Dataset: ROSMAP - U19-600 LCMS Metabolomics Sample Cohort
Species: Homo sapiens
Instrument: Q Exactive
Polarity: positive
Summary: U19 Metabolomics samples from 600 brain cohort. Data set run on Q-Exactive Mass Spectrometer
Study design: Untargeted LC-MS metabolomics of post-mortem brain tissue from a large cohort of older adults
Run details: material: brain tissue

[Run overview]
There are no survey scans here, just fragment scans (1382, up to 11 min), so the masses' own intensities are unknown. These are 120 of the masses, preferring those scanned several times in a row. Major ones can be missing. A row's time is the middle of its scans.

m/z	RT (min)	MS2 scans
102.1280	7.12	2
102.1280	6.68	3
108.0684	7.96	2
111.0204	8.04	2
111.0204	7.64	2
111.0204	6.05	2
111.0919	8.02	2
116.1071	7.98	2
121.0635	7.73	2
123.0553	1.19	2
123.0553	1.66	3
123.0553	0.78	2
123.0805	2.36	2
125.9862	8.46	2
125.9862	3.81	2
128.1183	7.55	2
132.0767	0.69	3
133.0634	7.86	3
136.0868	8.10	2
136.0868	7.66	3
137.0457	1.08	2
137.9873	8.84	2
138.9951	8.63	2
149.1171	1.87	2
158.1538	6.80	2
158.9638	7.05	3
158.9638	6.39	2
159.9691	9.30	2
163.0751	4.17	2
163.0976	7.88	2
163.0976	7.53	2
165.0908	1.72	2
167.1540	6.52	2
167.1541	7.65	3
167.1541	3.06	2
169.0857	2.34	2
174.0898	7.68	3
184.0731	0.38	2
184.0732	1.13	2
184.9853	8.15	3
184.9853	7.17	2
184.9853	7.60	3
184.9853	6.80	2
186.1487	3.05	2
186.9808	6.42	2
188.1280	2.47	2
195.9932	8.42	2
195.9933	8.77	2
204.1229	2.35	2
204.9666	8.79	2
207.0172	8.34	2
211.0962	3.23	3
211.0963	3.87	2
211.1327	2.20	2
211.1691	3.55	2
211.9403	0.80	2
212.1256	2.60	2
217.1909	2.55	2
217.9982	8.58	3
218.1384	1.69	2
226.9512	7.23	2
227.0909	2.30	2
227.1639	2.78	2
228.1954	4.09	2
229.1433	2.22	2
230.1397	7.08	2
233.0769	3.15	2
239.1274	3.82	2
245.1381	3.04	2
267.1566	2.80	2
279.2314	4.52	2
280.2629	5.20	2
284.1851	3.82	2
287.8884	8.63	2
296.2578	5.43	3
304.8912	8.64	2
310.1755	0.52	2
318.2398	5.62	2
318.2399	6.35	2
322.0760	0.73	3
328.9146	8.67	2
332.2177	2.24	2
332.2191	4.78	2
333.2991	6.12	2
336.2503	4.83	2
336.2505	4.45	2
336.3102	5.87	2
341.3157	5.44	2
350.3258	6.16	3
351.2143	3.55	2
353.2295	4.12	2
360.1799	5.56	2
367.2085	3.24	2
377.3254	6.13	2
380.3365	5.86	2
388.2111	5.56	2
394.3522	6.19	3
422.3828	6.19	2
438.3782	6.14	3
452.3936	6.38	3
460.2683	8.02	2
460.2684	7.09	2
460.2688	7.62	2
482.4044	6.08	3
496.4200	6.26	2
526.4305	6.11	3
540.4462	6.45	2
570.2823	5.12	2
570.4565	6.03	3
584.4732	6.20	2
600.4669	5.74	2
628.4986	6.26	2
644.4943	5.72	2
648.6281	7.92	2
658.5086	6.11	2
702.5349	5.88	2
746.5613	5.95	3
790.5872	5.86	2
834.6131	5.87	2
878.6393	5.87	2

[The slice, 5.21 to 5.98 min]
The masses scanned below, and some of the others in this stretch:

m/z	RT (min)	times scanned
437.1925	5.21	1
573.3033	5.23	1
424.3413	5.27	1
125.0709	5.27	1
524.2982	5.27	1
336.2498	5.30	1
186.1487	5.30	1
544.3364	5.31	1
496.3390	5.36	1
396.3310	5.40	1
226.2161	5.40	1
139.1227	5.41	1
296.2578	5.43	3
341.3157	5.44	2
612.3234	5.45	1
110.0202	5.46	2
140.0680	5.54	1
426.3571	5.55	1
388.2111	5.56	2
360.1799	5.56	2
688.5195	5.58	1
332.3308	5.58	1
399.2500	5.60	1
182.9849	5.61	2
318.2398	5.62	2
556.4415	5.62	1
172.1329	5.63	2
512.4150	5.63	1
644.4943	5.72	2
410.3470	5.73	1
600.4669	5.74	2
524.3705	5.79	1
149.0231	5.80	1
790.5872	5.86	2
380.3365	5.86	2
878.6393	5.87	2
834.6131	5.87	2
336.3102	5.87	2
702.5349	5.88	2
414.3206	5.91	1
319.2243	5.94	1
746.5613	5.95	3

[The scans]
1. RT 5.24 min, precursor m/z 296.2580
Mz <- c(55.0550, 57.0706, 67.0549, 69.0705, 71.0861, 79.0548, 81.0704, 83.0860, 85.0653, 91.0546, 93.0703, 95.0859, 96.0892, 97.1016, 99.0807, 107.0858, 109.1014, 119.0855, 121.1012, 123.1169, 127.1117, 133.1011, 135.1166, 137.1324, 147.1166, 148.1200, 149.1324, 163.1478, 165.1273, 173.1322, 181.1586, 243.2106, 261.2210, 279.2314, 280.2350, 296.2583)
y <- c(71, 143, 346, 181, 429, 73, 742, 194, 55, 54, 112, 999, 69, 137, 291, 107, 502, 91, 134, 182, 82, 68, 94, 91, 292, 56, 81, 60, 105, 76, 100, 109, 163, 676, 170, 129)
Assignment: Composition C18H34NO2+; not identified further.
Peaks:
- m/z 55.0550 C4H7+
- m/z 57.0706 C4H9+
- m/z 67.0549 C5H7+
- m/z 69.0705 C5H9+
- m/z 71.0861 C5H11+
- m/z 79.0548 C6H7+
- m/z 81.0704 C6H9+
- m/z 83.0860 C6H11+
- m/z 85.0653 C5H9O+
- m/z 91.0546 C7H7+
- m/z 93.0703 C7H9+
- m/z 95.0859 C7H11+
- m/z 97.1016 C7H13+
- m/z 99.0807 C6H11O+
- m/z 107.0858 C8H11+
- m/z 109.1014 C8H13+
- m/z 119.0855 C9H11+
- m/z 121.1012 C9H13+
- m/z 123.1169 C9H15+
- m/z 127.1117 C8H15O+
- m/z 133.1011 C10H13+
- m/z 135.1166 C10H15+
- m/z 137.1324 C10H17+
- m/z 147.1166 C11H15+
- m/z 149.1324 C11H17+
- m/z 163.1478 C12H19+
- m/z 165.1273 C11H17O+
- m/z 181.1586 C12H21O+
- m/z 243.2106 C18H27+
- m/z 261.2210 C18H29O+
- m/z 279.2314 C18H31O2+
- m/z 296.2583 C18H34NO2+ (precursor)

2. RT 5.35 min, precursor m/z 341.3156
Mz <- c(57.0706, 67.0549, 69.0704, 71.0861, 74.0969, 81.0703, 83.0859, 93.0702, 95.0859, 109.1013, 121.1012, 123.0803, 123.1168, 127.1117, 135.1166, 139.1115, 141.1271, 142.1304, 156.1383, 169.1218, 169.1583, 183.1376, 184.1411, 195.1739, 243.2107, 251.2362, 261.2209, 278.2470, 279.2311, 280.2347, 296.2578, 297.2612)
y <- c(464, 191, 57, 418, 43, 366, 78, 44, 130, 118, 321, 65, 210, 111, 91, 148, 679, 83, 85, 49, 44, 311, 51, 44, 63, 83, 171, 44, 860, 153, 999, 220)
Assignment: Best ion formula, uncertain: C20H41N2O2+. Another ion of the same compound would help confirm this.
Peaks:
- m/z 57.0706 C4H9+
- m/z 67.0549 C5H7+
- m/z 69.0704 C5H9+
- m/z 71.0861 C5H11+
- m/z 74.0969 C4H12N+
- m/z 81.0703 C6H9+
- m/z 83.0859 C6H11+
- m/z 93.0702 C7H9+
- m/z 95.0859 C7H11+
- m/z 109.1013 C8H13+
- m/z 121.1012 C9H13+
- m/z 123.0803 C8H11O+
- m/z 123.1168 C9H15+
- m/z 127.1117 C8H15O+
- m/z 135.1166 C10H15+
- m/z 139.1115 C9H15O+
- m/z 141.1271 C9H17O+
- m/z 156.1383 C9H18NO+
- m/z 169.1218 C10H17O2+
- m/z 169.1583 C11H21O+
- m/z 183.1376 C11H19O2+
- m/z 195.1739 C13H23O+

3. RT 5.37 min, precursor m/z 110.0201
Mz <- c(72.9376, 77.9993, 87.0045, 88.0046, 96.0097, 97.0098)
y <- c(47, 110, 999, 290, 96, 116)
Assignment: Likely inorganic or metal-containing ion.

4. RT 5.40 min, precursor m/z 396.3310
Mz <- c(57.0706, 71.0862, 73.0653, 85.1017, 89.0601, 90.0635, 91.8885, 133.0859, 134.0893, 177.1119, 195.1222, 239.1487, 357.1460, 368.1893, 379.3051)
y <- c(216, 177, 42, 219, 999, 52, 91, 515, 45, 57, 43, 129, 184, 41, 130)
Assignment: Tentatively 2-[2-[2-[2-(2-decoxyethoxy)ethoxy]ethoxy]ethoxy]ethanol, CCCCCCCCCCOCCOCCOCCOCCOCCO or a related isomer (C20H42O6, [M+NH4]+).
Peaks:
- m/z 57.0706 C4H9+
- m/z 71.0862 C5H11+
- m/z 73.0653 C4H9O+
- m/z 85.1017 C6H13+
- m/z 89.0601 C4H9O2+
- m/z 133.0859 C6H13O3+
- m/z 177.1119 C8H17O4+
- m/z 195.1222 C8H19O5+
- m/z 239.1487 C10H23O6+
- m/z 379.3051 C20H43O6+

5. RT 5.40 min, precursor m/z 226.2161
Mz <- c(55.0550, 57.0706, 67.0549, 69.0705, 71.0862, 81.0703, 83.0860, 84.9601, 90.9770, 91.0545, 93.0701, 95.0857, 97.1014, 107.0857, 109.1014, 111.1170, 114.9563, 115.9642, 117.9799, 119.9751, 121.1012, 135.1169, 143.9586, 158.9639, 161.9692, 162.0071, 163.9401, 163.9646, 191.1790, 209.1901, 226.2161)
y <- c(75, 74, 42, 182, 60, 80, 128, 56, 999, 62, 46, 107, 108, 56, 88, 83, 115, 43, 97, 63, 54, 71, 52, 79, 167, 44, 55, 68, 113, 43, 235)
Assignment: Composition C14H28NO+; not identified further. Much of the strong signal is not assigned to this ion.

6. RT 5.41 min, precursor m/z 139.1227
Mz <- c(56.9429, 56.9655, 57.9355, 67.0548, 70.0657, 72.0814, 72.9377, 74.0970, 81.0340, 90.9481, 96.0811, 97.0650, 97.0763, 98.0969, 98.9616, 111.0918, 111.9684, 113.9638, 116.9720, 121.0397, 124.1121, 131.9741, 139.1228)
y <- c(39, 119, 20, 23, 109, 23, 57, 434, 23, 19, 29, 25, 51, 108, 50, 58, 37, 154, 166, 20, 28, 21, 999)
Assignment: Best ion formula, uncertain: C8H15N2+. This spectrum alone may not be enough to confirm it.
Candidates for C8H14N2 [M+H]+, with the chance of each:
- 5-methyl-6-propyl-2,3-dihydropyrazine, CCCC1=NCCN=C1C 17%
- none of these 83%
Peaks:
- m/z 67.0548 C5H7+
- m/z 70.0657 C4H8N+
- m/z 72.0814 C4H10N+
- m/z 74.0970 C4H12N+
- m/z 96.0811 C6H10N+
- m/z 97.0763 C5H9N2+
- m/z 98.0969 C6H12N+
- m/z 111.0918 C6H11N2+
- m/z 139.1228 C8H15N2+ (precursor)

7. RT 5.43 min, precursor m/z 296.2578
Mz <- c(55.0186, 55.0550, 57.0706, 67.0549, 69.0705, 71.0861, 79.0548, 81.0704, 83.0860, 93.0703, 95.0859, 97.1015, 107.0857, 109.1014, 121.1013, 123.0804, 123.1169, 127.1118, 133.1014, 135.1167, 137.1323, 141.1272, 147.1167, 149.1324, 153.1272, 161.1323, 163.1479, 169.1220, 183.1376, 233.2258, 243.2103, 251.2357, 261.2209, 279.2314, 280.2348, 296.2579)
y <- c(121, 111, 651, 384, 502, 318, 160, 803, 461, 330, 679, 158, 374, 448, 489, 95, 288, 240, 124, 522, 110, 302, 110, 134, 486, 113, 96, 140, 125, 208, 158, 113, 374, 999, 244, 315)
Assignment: Composition C18H34NO2+; not identified further.
Peaks:
- m/z 55.0186 C3H3O+
- m/z 55.0550 C4H7+
- m/z 57.0706 C4H9+
- m/z 67.0549 C5H7+
- m/z 69.0705 C5H9+
- m/z 71.0861 C5H11+
- m/z 79.0548 C6H7+
- m/z 81.0704 C6H9+
- m/z 83.0860 C6H11+
- m/z 93.0703 C7H9+
- m/z 95.0859 C7H11+
- m/z 97.1015 C7H13+
- m/z 107.0857 C8H11+
- m/z 109.1014 C8H13+
- m/z 121.1013 C9H13+
- m/z 123.0804 C8H11O+
- m/z 123.1169 C9H15+
- m/z 127.1118 C8H15O+
- m/z 133.1014 C10H13+
- m/z 135.1167 C10H15+
- m/z 137.1323 C10H17+
- m/z 141.1272 C9H17O+
- m/z 147.1167 C11H15+
- m/z 149.1324 C11H17+
- m/z 153.1272 C10H17O+
- m/z 161.1323 C12H17+
- m/z 163.1479 C12H19+
- m/z 169.1220 C10H17O2+
- m/z 183.1376 C11H19O2+
- m/z 233.2258 C17H29+
- m/z 243.2103 C18H27+
- m/z 261.2209 C18H29O+
- m/z 296.2579 C18H34NO2+ (precursor)

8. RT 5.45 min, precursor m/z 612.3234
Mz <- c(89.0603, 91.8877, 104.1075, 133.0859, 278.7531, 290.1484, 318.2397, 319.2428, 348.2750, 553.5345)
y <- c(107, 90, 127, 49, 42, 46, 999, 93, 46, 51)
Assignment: Low-mass fragments fit 104.1075 C5H14NO+, 89.0603 C4H9O2+.

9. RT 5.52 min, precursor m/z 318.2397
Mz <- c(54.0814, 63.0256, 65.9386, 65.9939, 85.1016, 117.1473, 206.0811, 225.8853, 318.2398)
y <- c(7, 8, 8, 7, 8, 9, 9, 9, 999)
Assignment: Composition C18H33NNaO2+; not identified further. Another ion of the same compound would help confirm this.

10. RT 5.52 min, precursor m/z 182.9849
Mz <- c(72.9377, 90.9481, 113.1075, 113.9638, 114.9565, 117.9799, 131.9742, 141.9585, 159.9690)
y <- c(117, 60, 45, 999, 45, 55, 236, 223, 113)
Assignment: Likely inorganic or metal-containing ion.

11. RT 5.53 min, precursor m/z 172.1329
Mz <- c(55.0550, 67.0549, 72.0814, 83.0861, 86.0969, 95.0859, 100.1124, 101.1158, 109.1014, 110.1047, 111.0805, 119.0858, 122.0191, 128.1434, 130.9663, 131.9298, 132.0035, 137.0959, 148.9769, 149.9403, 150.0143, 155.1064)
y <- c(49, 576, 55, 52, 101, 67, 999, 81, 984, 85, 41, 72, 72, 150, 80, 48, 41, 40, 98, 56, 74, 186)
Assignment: Composition C9H18NO2+; not identified further.
Peaks:
- m/z 55.0550 C4H7+
- m/z 67.0549 C5H7+
- m/z 83.0861 C6H11+
- m/z 95.0859 C7H11+
- m/z 109.1014 C8H13+
- m/z 111.0805 C7H11O+
- m/z 119.0858 C9H11+
- m/z 137.0959 C9H13O+
- m/z 155.1064 C9H15O2+

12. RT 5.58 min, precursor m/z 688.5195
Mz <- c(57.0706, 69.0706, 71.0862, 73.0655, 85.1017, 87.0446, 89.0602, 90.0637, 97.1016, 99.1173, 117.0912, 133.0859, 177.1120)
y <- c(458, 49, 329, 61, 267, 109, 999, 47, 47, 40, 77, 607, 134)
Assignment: Tentatively CCCCCCCCCCCCOCCOCCOCCOCCOCCOCCOCCOCCOCCOCCOCCO or a related isomer (C34H70O12, [M+NH4]+). Class: Organooxygen compounds.
Peaks:
- m/z 57.0706 C4H9+
- m/z 69.0706 C5H9+
- m/z 71.0862 C5H11+
- m/z 73.0655 C4H9O+
- m/z 85.1017 C6H13+
- m/z 87.0446 C4H7O2+
- m/z 89.0602 C4H9O2+
- m/z 97.1016 C7H13+
- m/z 99.1173 C7H15+
- m/z 117.0912 C6H13O2+
- m/z 133.0859 C6H13O3+
- m/z 177.1120 C8H17O4+

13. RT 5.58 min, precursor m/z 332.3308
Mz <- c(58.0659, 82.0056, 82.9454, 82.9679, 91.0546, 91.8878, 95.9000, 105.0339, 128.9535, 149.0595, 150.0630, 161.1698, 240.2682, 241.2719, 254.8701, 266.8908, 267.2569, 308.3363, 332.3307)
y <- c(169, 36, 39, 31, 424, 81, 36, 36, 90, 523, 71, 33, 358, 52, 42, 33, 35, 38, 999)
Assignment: Composition C23H42N+; not identified further. Class: Benzene and substituted derivatives.
Peaks:
- m/z 58.0659 C3H8N+
- m/z 91.0546 C7H7+
- m/z 240.2682 C16H34N+
- m/z 332.3307 C23H42N+ (precursor)

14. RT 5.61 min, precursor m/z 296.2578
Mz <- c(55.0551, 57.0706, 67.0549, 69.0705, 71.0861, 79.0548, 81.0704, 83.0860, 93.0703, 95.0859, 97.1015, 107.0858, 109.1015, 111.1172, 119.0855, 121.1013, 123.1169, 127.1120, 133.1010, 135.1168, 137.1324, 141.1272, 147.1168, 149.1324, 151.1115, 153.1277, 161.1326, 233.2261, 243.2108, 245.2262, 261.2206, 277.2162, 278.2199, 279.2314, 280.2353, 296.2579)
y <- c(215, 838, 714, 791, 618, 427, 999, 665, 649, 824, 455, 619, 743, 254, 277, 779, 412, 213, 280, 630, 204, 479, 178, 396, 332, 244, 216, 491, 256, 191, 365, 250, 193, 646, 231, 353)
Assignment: Composition C18H34NO2+; not identified further.
Peaks:
- m/z 55.0551 C4H7+
- m/z 57.0706 C4H9+
- m/z 67.0549 C5H7+
- m/z 69.0705 C5H9+
- m/z 71.0861 C5H11+
- m/z 79.0548 C6H7+
- m/z 81.0704 C6H9+
- m/z 83.0860 C6H11+
- m/z 93.0703 C7H9+
- m/z 95.0859 C7H11+
- m/z 97.1015 C7H13+
- m/z 107.0858 C8H11+
- m/z 109.1015 C8H13+
- m/z 111.1172 C8H15+
- m/z 119.0855 C9H11+
- m/z 121.1013 C9H13+
- m/z 123.1169 C9H15+
- m/z 127.1120 C8H15O+
- m/z 133.1010 C10H13+
- m/z 135.1168 C10H15+
- m/z 137.1324 C10H17+
- m/z 141.1272 C9H17O+
- m/z 147.1168 C11H15+
- m/z 149.1324 C11H17+
- m/z 151.1115 C10H15O+
- m/z 153.1277 C10H17O+
- m/z 161.1326 C12H17+
- m/z 233.2261 C17H29+
- m/z 243.2108 C18H27+
- m/z 279.2314 C18H31O2+
- m/z 296.2579 C18H34NO2+ (precursor)

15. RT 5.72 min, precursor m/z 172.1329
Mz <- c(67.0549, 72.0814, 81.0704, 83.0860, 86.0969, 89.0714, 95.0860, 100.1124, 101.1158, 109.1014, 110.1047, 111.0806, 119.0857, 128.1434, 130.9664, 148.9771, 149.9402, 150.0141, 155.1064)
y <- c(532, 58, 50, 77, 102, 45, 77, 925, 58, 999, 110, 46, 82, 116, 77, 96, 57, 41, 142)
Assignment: Composition C9H18NO2+; not identified further. Possibly formed in the source.
Peaks:
- m/z 67.0549 C5H7+
- m/z 81.0704 C6H9+
- m/z 83.0860 C6H11+
- m/z 95.0860 C7H11+
- m/z 109.1014 C8H13+
- m/z 111.0806 C7H11O+
- m/z 119.0857 C9H11+
- m/z 155.1064 C9H15O2+

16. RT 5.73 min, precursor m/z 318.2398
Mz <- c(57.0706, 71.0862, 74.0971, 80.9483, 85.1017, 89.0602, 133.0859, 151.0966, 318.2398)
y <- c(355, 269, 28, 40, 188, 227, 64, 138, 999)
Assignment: Composition C18H33NNaO2+; not identified further. Another ion of the same compound would help confirm this.
Peaks:
- m/z 57.0706 C4H9+
- m/z 71.0862 C5H11+
- m/z 74.0971 C4H12N+
- m/z 85.1017 C6H13+
- m/z 318.2398 C18H33NNaO2+ (precursor)

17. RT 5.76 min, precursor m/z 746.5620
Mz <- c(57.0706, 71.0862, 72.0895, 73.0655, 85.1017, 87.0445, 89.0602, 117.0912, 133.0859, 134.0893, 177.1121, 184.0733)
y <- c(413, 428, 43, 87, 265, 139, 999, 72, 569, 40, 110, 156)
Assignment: Ion C37H80NO13+, likely [M+NH4]+ of C37H76O13; structure open.
Peaks:
- m/z 57.0706 C4H9+
- m/z 71.0862 C5H11+
- m/z 73.0655 C4H9O+
- m/z 85.1017 C6H13+
- m/z 87.0445 C4H7O2+
- m/z 89.0602 C4H9O2+
- m/z 117.0912 C6H13O2+
- m/z 133.0859 C6H13O3+
- m/z 177.1121 C8H17O4+

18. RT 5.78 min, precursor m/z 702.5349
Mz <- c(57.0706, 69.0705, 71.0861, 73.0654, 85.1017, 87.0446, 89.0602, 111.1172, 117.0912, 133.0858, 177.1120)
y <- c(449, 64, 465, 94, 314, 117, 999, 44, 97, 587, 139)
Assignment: Ion C35H76NO12+, likely [M+NH4]+ of C35H72O12; structure open.
Peaks:
- m/z 57.0706 C4H9+
- m/z 69.0705 C5H9+
- m/z 71.0861 C5H11+
- m/z 73.0654 C4H9O+
- m/z 85.1017 C6H13+
- m/z 87.0446 C4H7O2+
- m/z 89.0602 C4H9O2+
- m/z 111.1172 C8H15+
- m/z 117.0912 C6H13O2+
- m/z 133.0858 C6H13O3+
- m/z 177.1120 C8H17O4+

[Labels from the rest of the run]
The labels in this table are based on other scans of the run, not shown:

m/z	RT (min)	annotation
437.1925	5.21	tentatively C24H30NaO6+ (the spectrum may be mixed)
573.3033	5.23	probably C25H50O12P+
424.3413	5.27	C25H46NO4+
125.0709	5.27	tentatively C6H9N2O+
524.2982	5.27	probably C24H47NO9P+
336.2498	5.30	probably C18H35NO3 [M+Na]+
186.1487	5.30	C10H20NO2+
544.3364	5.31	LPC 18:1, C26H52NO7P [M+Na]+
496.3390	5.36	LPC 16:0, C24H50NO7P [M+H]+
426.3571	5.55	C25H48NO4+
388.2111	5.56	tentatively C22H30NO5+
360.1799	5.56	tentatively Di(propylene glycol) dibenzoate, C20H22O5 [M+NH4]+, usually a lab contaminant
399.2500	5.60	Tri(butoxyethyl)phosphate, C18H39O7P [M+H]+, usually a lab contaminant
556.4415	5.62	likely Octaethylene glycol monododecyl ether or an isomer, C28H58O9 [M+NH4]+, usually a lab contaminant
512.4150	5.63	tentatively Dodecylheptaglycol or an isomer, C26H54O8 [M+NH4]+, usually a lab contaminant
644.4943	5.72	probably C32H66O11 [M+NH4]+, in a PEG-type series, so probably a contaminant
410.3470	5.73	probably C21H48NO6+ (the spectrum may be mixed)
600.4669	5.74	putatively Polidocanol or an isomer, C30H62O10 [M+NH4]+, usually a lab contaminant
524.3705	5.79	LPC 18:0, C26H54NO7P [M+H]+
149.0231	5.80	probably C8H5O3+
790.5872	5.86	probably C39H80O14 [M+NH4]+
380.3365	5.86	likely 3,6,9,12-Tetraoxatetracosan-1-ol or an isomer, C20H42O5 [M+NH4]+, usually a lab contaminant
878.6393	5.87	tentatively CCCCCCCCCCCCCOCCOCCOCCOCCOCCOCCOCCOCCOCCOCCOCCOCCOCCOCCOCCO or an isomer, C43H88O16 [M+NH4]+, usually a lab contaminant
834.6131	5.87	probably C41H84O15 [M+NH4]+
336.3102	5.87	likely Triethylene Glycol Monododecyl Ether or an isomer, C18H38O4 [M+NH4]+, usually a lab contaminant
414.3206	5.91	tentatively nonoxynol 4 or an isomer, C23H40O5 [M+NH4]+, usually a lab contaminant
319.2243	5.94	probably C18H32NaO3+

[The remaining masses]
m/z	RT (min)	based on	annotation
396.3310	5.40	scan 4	tentatively 2-[2-[2-[2-(2-decoxyethoxy)ethoxy]ethoxy]ethoxy]ethanol or an isomer, C20H42O6 [M+NH4]+, usually a lab contaminant
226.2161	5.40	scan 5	probably C14H28NO+ (the spectrum may be mixed)
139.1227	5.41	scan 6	tentatively C8H15N2+
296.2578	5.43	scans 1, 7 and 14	C18H34NO2+
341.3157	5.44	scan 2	tentatively C20H41N2O2+
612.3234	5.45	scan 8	unassigned
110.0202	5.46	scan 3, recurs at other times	probably an inorganic or metal-containing ion (perhaps background, or a peak's tail)
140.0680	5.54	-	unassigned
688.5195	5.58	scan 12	tentatively CCCCCCCCCCCCOCCOCCOCCOCCOCCOCCOCCOCCOCCOCCOCCO or an isomer, C34H70O12 [M+NH4]+, usually a lab contaminant
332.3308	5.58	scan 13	C23H42N+
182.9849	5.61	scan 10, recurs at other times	probably an inorganic or metal-containing ion (perhaps background, or a peak's tail)
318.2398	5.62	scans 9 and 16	probably C18H33NNaO2+
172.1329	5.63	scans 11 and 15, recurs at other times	C9H18NO2+ (perhaps background, or a peak's tail)
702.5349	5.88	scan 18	probably C35H72O12 [M+NH4]+
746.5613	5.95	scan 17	probably C37H76O13 [M+NH4]+